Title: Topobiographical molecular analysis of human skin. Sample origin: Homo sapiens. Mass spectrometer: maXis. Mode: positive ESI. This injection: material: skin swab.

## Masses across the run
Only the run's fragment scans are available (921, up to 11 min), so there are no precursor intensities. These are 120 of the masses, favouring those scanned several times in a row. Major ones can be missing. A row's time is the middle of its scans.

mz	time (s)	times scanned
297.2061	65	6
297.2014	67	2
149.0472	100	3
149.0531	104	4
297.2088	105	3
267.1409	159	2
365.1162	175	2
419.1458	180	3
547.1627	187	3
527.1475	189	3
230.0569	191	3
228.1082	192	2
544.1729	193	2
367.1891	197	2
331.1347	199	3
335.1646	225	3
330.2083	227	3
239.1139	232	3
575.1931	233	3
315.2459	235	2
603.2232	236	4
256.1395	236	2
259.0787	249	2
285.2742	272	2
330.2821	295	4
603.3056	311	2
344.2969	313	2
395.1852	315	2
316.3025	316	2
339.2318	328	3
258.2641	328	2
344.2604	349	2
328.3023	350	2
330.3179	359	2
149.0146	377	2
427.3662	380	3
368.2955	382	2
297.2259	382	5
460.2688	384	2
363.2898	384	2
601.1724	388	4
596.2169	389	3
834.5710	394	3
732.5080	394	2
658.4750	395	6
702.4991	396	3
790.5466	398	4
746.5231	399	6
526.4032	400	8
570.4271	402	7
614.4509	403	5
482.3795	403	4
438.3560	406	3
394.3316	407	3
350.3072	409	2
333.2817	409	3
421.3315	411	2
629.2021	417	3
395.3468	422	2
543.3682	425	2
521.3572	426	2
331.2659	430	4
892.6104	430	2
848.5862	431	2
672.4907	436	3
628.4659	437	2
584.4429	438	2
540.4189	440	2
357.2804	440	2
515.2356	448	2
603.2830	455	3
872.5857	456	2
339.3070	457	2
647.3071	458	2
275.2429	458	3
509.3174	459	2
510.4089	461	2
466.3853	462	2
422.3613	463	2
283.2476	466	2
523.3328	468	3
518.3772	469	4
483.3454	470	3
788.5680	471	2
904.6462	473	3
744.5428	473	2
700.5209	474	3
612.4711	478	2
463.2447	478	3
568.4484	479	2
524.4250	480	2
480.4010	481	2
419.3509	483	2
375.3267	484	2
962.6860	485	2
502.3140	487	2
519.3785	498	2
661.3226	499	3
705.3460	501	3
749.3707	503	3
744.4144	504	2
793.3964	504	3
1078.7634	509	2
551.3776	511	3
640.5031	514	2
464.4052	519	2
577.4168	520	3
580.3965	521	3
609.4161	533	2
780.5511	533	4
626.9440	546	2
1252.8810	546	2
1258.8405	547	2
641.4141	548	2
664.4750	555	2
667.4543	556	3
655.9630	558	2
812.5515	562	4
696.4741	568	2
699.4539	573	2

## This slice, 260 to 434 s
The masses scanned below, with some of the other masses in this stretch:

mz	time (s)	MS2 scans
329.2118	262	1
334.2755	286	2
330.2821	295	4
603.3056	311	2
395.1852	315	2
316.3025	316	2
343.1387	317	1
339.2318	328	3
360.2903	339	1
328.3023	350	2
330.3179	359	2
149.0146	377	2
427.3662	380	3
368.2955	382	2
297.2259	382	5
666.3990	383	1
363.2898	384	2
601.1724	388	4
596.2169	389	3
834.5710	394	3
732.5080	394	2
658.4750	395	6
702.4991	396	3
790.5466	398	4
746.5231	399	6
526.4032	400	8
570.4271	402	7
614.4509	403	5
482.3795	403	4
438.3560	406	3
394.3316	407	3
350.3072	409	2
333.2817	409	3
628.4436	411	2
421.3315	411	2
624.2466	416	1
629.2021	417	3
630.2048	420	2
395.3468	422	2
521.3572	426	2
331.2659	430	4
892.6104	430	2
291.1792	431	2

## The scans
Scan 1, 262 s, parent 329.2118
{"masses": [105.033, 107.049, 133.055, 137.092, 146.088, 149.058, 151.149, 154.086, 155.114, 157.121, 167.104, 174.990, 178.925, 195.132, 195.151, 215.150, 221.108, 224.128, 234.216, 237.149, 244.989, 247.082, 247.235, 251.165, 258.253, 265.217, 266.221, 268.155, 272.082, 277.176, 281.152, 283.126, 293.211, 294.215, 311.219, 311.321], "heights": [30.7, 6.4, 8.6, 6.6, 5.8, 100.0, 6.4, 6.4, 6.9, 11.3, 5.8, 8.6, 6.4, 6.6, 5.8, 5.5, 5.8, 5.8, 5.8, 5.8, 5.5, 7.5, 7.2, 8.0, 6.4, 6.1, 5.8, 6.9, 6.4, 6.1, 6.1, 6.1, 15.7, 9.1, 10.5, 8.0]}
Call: Tentative composition C21H29O3+.
Peak assignments:
  281.152 = C19H21O2+
  277.176 = C17H25O3+ (loss of C4H4)
  251.165 = C15H23O3+ (loss of C6H6)
  237.149 = C14H21O3+ (loss of C7H8)
  167.104 = C10H15O2+ (loss of C11H14O)
  157.121 = C9H17O2+ (loss of C12H12O)
  151.149 = C11H19+ (loss of C10H10O3)
  149.058 = C9H9O2+ (loss of C12H20O)
  107.049 = C7H7O+
  105.033 = C7H5O+

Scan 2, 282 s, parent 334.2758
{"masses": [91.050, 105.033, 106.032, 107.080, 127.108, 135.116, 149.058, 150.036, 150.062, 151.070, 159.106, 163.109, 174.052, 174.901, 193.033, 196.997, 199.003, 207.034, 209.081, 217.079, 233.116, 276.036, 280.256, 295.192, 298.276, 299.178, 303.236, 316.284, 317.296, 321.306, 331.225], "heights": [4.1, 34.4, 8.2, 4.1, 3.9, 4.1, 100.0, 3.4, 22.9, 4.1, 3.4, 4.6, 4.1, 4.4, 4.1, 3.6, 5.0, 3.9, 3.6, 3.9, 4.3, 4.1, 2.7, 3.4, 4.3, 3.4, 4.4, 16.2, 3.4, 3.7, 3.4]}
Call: Tentative composition C21H36NO2+.
Peak assignments:
  149.058 = C9H9O2+ (loss of C12H27N)
  135.116 = C10H15+ (loss of C11H21NO2)
  105.033 = C7H5O+

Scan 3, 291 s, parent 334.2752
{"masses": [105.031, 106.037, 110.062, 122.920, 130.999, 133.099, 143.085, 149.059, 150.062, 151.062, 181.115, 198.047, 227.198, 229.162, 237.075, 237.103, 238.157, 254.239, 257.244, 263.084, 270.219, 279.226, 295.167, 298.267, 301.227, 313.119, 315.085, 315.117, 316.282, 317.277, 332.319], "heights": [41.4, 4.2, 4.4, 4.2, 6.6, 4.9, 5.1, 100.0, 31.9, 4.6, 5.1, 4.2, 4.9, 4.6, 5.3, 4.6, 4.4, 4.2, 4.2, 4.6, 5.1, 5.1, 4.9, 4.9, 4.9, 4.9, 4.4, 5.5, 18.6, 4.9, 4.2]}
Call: Tentative composition C21H36NO2+.
Peak assignments:
  270.219 = C19H28N+
  257.244 = C16H33O2+ (loss of C5H3N)
  227.198 = C14H27O2+ (loss of C7H9N)
  149.059 = C9H9O2+ (loss of C12H27N)
  143.085 = C11H11+
  133.099 = C10H13+
  105.031 = C7H5O+

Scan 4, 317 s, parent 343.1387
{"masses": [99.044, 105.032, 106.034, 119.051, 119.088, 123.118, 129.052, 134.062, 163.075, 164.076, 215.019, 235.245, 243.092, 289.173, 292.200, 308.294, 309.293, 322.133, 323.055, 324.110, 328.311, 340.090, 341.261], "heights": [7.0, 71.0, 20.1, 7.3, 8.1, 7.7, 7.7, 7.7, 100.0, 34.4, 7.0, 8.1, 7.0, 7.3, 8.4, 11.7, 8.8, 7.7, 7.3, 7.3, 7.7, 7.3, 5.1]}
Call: Tentative composition C16H23O8+. This ion alone may not settle the call.
Peak assignments:
  215.019 = C8H7O7+ (loss of C8H16O)
  163.075 = C10H11O2+ (loss of C6H12O6)
  105.032 = C7H5O+
  99.044 = C5H7O2+

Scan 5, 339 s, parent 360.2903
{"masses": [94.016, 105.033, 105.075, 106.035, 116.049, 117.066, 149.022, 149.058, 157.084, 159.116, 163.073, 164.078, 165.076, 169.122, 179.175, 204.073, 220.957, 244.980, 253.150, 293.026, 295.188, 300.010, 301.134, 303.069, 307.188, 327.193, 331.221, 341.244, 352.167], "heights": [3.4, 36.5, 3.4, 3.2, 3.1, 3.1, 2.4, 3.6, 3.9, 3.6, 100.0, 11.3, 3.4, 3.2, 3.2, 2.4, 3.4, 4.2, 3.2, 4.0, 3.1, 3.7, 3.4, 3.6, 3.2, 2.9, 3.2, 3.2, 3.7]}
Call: Tentative composition C23H38NO2+.
Peak assignments:
  163.073 = C10H11O2+ (loss of C13H27N)
  105.033 = C7H5O+

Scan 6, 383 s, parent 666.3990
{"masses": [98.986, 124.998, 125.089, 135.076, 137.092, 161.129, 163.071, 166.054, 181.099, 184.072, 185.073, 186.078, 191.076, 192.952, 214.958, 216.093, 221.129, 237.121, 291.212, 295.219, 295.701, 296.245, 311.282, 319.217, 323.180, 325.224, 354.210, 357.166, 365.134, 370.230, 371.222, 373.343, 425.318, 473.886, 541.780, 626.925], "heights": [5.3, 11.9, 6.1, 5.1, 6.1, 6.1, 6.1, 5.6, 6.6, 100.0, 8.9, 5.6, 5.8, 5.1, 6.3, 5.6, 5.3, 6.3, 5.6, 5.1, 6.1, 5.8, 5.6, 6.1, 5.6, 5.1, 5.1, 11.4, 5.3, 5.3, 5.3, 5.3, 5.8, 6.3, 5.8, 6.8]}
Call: Probably PC 24:2;O3, C32H60NO11P, as [M+H]+.
Peak assignments:
  425.318 = C25H46O3P+
  373.343 = C26H45O+
  370.230 = C16H37NO6P+
  354.210 = C15H32NO8+
  237.121 = C10H22O4P+
  214.958 = C3H4O9P+
  192.952 = C4H2O7P+
  184.072 = C5H15NO4P+
  124.998 = C2H6O4P+

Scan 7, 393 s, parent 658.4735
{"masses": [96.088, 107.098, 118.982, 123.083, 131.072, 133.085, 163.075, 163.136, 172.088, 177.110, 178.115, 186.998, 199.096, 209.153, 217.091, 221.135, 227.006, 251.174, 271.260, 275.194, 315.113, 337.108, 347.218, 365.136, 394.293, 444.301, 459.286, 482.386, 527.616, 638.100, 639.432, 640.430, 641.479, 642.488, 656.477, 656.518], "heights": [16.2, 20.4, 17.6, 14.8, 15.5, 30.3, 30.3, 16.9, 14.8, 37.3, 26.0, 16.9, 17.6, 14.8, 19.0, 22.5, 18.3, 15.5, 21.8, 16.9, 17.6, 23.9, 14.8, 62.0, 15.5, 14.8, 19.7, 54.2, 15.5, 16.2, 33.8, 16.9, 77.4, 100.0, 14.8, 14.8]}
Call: Tentative composition C32H68NO12+. This spectrum alone may not be enough to confirm it.

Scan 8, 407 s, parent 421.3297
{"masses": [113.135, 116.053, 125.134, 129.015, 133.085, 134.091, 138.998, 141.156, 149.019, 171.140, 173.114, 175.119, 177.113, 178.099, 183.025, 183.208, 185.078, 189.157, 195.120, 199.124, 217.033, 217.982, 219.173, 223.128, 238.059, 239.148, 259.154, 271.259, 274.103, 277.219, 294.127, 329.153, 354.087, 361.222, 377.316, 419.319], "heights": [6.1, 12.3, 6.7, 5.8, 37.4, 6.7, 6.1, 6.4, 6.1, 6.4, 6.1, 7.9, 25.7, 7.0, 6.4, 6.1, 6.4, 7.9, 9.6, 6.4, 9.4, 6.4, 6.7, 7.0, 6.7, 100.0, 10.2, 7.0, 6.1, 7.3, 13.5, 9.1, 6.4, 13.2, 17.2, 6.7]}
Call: Tentative composition C26H45O4+. This scan alone may not settle the call. Much of the strong signal is not assigned to this ion.

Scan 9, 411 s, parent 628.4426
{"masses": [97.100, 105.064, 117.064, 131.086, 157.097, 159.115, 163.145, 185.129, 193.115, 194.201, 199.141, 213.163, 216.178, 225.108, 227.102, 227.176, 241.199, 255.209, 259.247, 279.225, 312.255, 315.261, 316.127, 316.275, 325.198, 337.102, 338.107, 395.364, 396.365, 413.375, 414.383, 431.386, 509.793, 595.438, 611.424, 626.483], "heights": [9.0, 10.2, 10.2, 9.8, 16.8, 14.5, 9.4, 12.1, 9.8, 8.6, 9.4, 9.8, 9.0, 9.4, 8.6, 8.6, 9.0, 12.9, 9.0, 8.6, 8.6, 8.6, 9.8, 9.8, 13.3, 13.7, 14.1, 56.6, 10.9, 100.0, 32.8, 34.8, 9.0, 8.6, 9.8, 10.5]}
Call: Tentative composition C34H62NO9+. This ion alone may not settle the call.
Peak assignments:
  431.386 = C29H51O2+ (loss of C5H11NO7)
  413.375 = C29H49O+
  325.198 = C18H29O5+
  312.255 = C18H34NO3+
  255.209 = C19H27+
  227.176 = C17H23+
  213.163 = C16H21+
  159.115 = C12H15+
  131.086 = C10H11+
  97.100 = C7H13+

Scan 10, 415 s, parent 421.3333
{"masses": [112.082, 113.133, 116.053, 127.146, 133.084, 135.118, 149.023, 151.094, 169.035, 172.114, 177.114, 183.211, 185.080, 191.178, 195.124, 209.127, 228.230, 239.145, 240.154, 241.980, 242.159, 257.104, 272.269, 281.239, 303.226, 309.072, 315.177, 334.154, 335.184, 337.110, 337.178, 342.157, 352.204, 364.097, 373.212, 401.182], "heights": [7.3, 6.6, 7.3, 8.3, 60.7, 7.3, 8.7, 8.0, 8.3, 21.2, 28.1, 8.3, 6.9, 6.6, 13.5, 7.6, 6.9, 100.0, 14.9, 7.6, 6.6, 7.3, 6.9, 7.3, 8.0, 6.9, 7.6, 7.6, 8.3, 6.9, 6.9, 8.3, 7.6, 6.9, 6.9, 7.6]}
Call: Tentative composition C26H45O4+. This scan alone may not settle the call. Much of the strong signal is not assigned to this ion.

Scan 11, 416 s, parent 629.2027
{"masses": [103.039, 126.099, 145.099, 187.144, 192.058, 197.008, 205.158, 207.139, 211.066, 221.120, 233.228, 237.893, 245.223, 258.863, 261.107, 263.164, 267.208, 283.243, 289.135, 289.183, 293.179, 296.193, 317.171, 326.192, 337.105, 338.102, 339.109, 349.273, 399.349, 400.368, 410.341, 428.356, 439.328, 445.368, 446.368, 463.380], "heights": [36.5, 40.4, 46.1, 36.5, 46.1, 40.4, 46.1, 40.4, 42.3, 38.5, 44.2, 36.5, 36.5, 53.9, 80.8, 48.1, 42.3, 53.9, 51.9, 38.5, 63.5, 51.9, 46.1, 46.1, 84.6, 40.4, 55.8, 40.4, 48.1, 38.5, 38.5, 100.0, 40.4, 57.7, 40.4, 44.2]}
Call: Tentative composition C26H38NaO16+. This ion alone may not settle the call.

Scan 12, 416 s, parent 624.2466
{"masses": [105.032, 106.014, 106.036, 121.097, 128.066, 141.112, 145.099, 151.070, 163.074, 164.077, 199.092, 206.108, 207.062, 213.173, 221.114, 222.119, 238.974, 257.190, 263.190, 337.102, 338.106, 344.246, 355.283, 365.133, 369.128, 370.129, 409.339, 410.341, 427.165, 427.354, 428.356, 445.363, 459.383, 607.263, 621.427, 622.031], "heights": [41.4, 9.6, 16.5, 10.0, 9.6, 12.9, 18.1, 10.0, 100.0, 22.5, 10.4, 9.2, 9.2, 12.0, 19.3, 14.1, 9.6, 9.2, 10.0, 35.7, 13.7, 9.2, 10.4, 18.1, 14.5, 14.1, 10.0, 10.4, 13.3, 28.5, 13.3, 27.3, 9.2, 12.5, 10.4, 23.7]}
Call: Tentative composition C26H42NO16+. This scan alone may not settle the call.
Peak assignments:
  370.129 = C13H24NO11+
  355.283 = C21H39O4+
  337.102 = C20H17O5+
  257.190 = C18H25O+
  221.114 = C13H17O3+
  207.062 = C11H11O4+
  163.074 = C10H11O2+
  145.099 = C11H13+
  106.014 = C2H4NO4+
  105.032 = C7H5O+

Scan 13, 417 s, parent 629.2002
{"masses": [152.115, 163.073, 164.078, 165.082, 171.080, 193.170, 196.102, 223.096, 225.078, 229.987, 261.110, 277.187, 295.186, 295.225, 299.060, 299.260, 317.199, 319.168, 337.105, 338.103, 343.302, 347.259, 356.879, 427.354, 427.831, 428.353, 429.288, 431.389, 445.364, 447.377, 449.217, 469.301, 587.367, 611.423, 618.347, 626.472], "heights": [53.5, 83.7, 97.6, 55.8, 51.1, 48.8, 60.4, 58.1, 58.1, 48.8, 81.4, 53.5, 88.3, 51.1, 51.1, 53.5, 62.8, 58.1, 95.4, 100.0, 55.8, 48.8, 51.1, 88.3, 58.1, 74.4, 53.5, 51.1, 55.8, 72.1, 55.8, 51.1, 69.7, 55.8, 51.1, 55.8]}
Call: Tentative composition C26H38NaO16+. This ion alone may not settle the call.

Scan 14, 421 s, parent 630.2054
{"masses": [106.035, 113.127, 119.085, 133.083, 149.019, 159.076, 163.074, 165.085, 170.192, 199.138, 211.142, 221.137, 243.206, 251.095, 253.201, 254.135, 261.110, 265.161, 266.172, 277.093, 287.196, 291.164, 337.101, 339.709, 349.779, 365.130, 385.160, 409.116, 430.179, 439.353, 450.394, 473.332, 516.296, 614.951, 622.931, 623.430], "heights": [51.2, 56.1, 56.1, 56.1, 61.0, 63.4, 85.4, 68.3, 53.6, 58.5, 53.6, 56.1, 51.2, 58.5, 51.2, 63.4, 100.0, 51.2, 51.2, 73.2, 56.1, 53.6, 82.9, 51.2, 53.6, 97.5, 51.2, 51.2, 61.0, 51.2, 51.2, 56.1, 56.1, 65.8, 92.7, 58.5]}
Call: Tentative composition C27H36NO16+.

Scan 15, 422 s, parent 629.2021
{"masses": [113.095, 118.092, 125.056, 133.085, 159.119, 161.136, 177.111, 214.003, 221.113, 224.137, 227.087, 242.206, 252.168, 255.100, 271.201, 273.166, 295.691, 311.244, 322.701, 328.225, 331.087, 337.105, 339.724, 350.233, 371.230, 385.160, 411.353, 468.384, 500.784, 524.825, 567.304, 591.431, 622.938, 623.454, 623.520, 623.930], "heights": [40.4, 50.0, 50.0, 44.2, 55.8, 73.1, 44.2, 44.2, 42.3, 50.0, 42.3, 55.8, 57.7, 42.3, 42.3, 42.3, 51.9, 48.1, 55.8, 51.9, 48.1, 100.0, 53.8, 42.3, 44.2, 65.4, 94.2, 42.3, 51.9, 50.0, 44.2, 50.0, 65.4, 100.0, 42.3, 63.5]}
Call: Tentative composition C26H38NaO16+. This ion alone may not settle the call.

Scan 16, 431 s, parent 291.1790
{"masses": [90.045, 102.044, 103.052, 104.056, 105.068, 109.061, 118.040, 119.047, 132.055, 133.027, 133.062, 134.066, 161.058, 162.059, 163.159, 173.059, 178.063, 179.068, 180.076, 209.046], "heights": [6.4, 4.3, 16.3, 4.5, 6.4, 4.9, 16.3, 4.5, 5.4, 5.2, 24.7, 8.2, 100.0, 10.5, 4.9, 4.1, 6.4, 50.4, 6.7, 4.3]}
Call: Tentative composition C15H23N4O2+.
Peak assignments:
  180.076 = C8H10N3O2+ (loss of C7H13N)
  173.059 = C11H9O2+ (loss of C4H14N4)
  161.058 = C10H9O2+ (loss of C5H14N4)
  133.027 = C8H5O2+ (loss of C7H18N4)
  132.055 = C7H6N3+ (loss of C8H17NO2)
  118.040 = C6H4N3+ (loss of C9H19NO2)
  105.068 = C8H9+ (loss of C7H14N4O2)
  103.052 = C8H7+ (loss of C7H16N4O2)
Possible structures for C15H22N4O2 [M+H]+ (probability):
  COc1ccc(C=CC(=O)NCCCCNC(=N)N)cc1 (in silico) 16%
  something else 84%

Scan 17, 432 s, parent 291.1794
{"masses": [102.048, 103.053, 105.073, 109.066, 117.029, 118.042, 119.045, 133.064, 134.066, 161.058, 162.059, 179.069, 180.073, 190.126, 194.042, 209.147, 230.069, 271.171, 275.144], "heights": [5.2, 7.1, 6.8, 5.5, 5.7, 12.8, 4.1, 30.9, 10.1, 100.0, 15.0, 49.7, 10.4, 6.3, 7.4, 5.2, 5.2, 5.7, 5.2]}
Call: Tentative composition C15H23N4O2+.
Peak assignments:
  161.058 = C10H9O2+ (loss of C5H14N4)
  133.064 = C9H9O+ (loss of C6H14N4O)
  109.066 = C7H9O+ (loss of C8H14N4O)
  103.053 = C8H7+ (loss of C7H16N4O2)
Possible structures for C15H22N4O2 [M+H]+ (probability):
  COc1ccc(C=CC(=O)NCCCCNC(=N)N)cc1 (in silico) 16%
  something else 84%

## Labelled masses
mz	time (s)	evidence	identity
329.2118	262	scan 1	tentatively C21H29O3+
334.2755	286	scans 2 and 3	tentatively C21H36NO2+
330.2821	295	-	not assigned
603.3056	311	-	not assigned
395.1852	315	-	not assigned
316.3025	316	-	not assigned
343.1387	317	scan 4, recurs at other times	tentatively C16H23O8+ (perhaps background, or a peak's tail)
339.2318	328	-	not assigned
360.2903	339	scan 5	tentatively C23H38NO2+
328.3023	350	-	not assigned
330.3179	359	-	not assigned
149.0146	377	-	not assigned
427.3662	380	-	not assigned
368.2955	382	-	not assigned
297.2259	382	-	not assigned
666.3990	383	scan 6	likely PC 24:2;O3, C32H60NO11P [M+H]+
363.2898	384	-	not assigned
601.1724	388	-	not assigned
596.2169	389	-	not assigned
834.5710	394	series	likely an ethoxylated polymer, in a series with steps of C2H4O
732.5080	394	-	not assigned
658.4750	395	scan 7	tentatively C32H68NO12+, in a PEG-type series, so probably a contaminant
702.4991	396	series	likely an ethoxylated polymer, in a series with steps of C2H4O
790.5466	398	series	likely an ethoxylated polymer, in a series with steps of C2H4O
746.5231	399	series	likely an ethoxylated polymer, in a series with steps of C2H4O
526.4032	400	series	likely an ethoxylated polymer, in a series with steps of C2H4O
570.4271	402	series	likely an ethoxylated polymer, in a series with steps of C2H4O
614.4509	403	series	likely an ethoxylated polymer, in a series with steps of C2H4O
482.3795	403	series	likely an ethoxylated polymer, in a series with steps of C2H4O
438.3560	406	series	likely an ethoxylated polymer, in a series with steps of C2H4O
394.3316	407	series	likely an ethoxylated polymer, in a series with steps of C2H4O
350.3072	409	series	likely an ethoxylated polymer, in a series with steps of C2H4O
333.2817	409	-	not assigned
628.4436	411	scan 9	tentatively C34H62NO9+
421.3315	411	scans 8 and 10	tentatively C26H45O4+ (the spectrum may be mixed)
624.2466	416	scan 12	tentatively C26H42NO16+
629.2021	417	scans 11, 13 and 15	tentatively C26H38NaO16+
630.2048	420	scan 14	tentatively C27H36NO16+
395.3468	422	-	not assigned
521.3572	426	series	likely an ethoxylated polymer, in a series with steps of C2H4O
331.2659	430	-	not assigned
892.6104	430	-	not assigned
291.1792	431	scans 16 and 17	tentatively C15H23N4O2+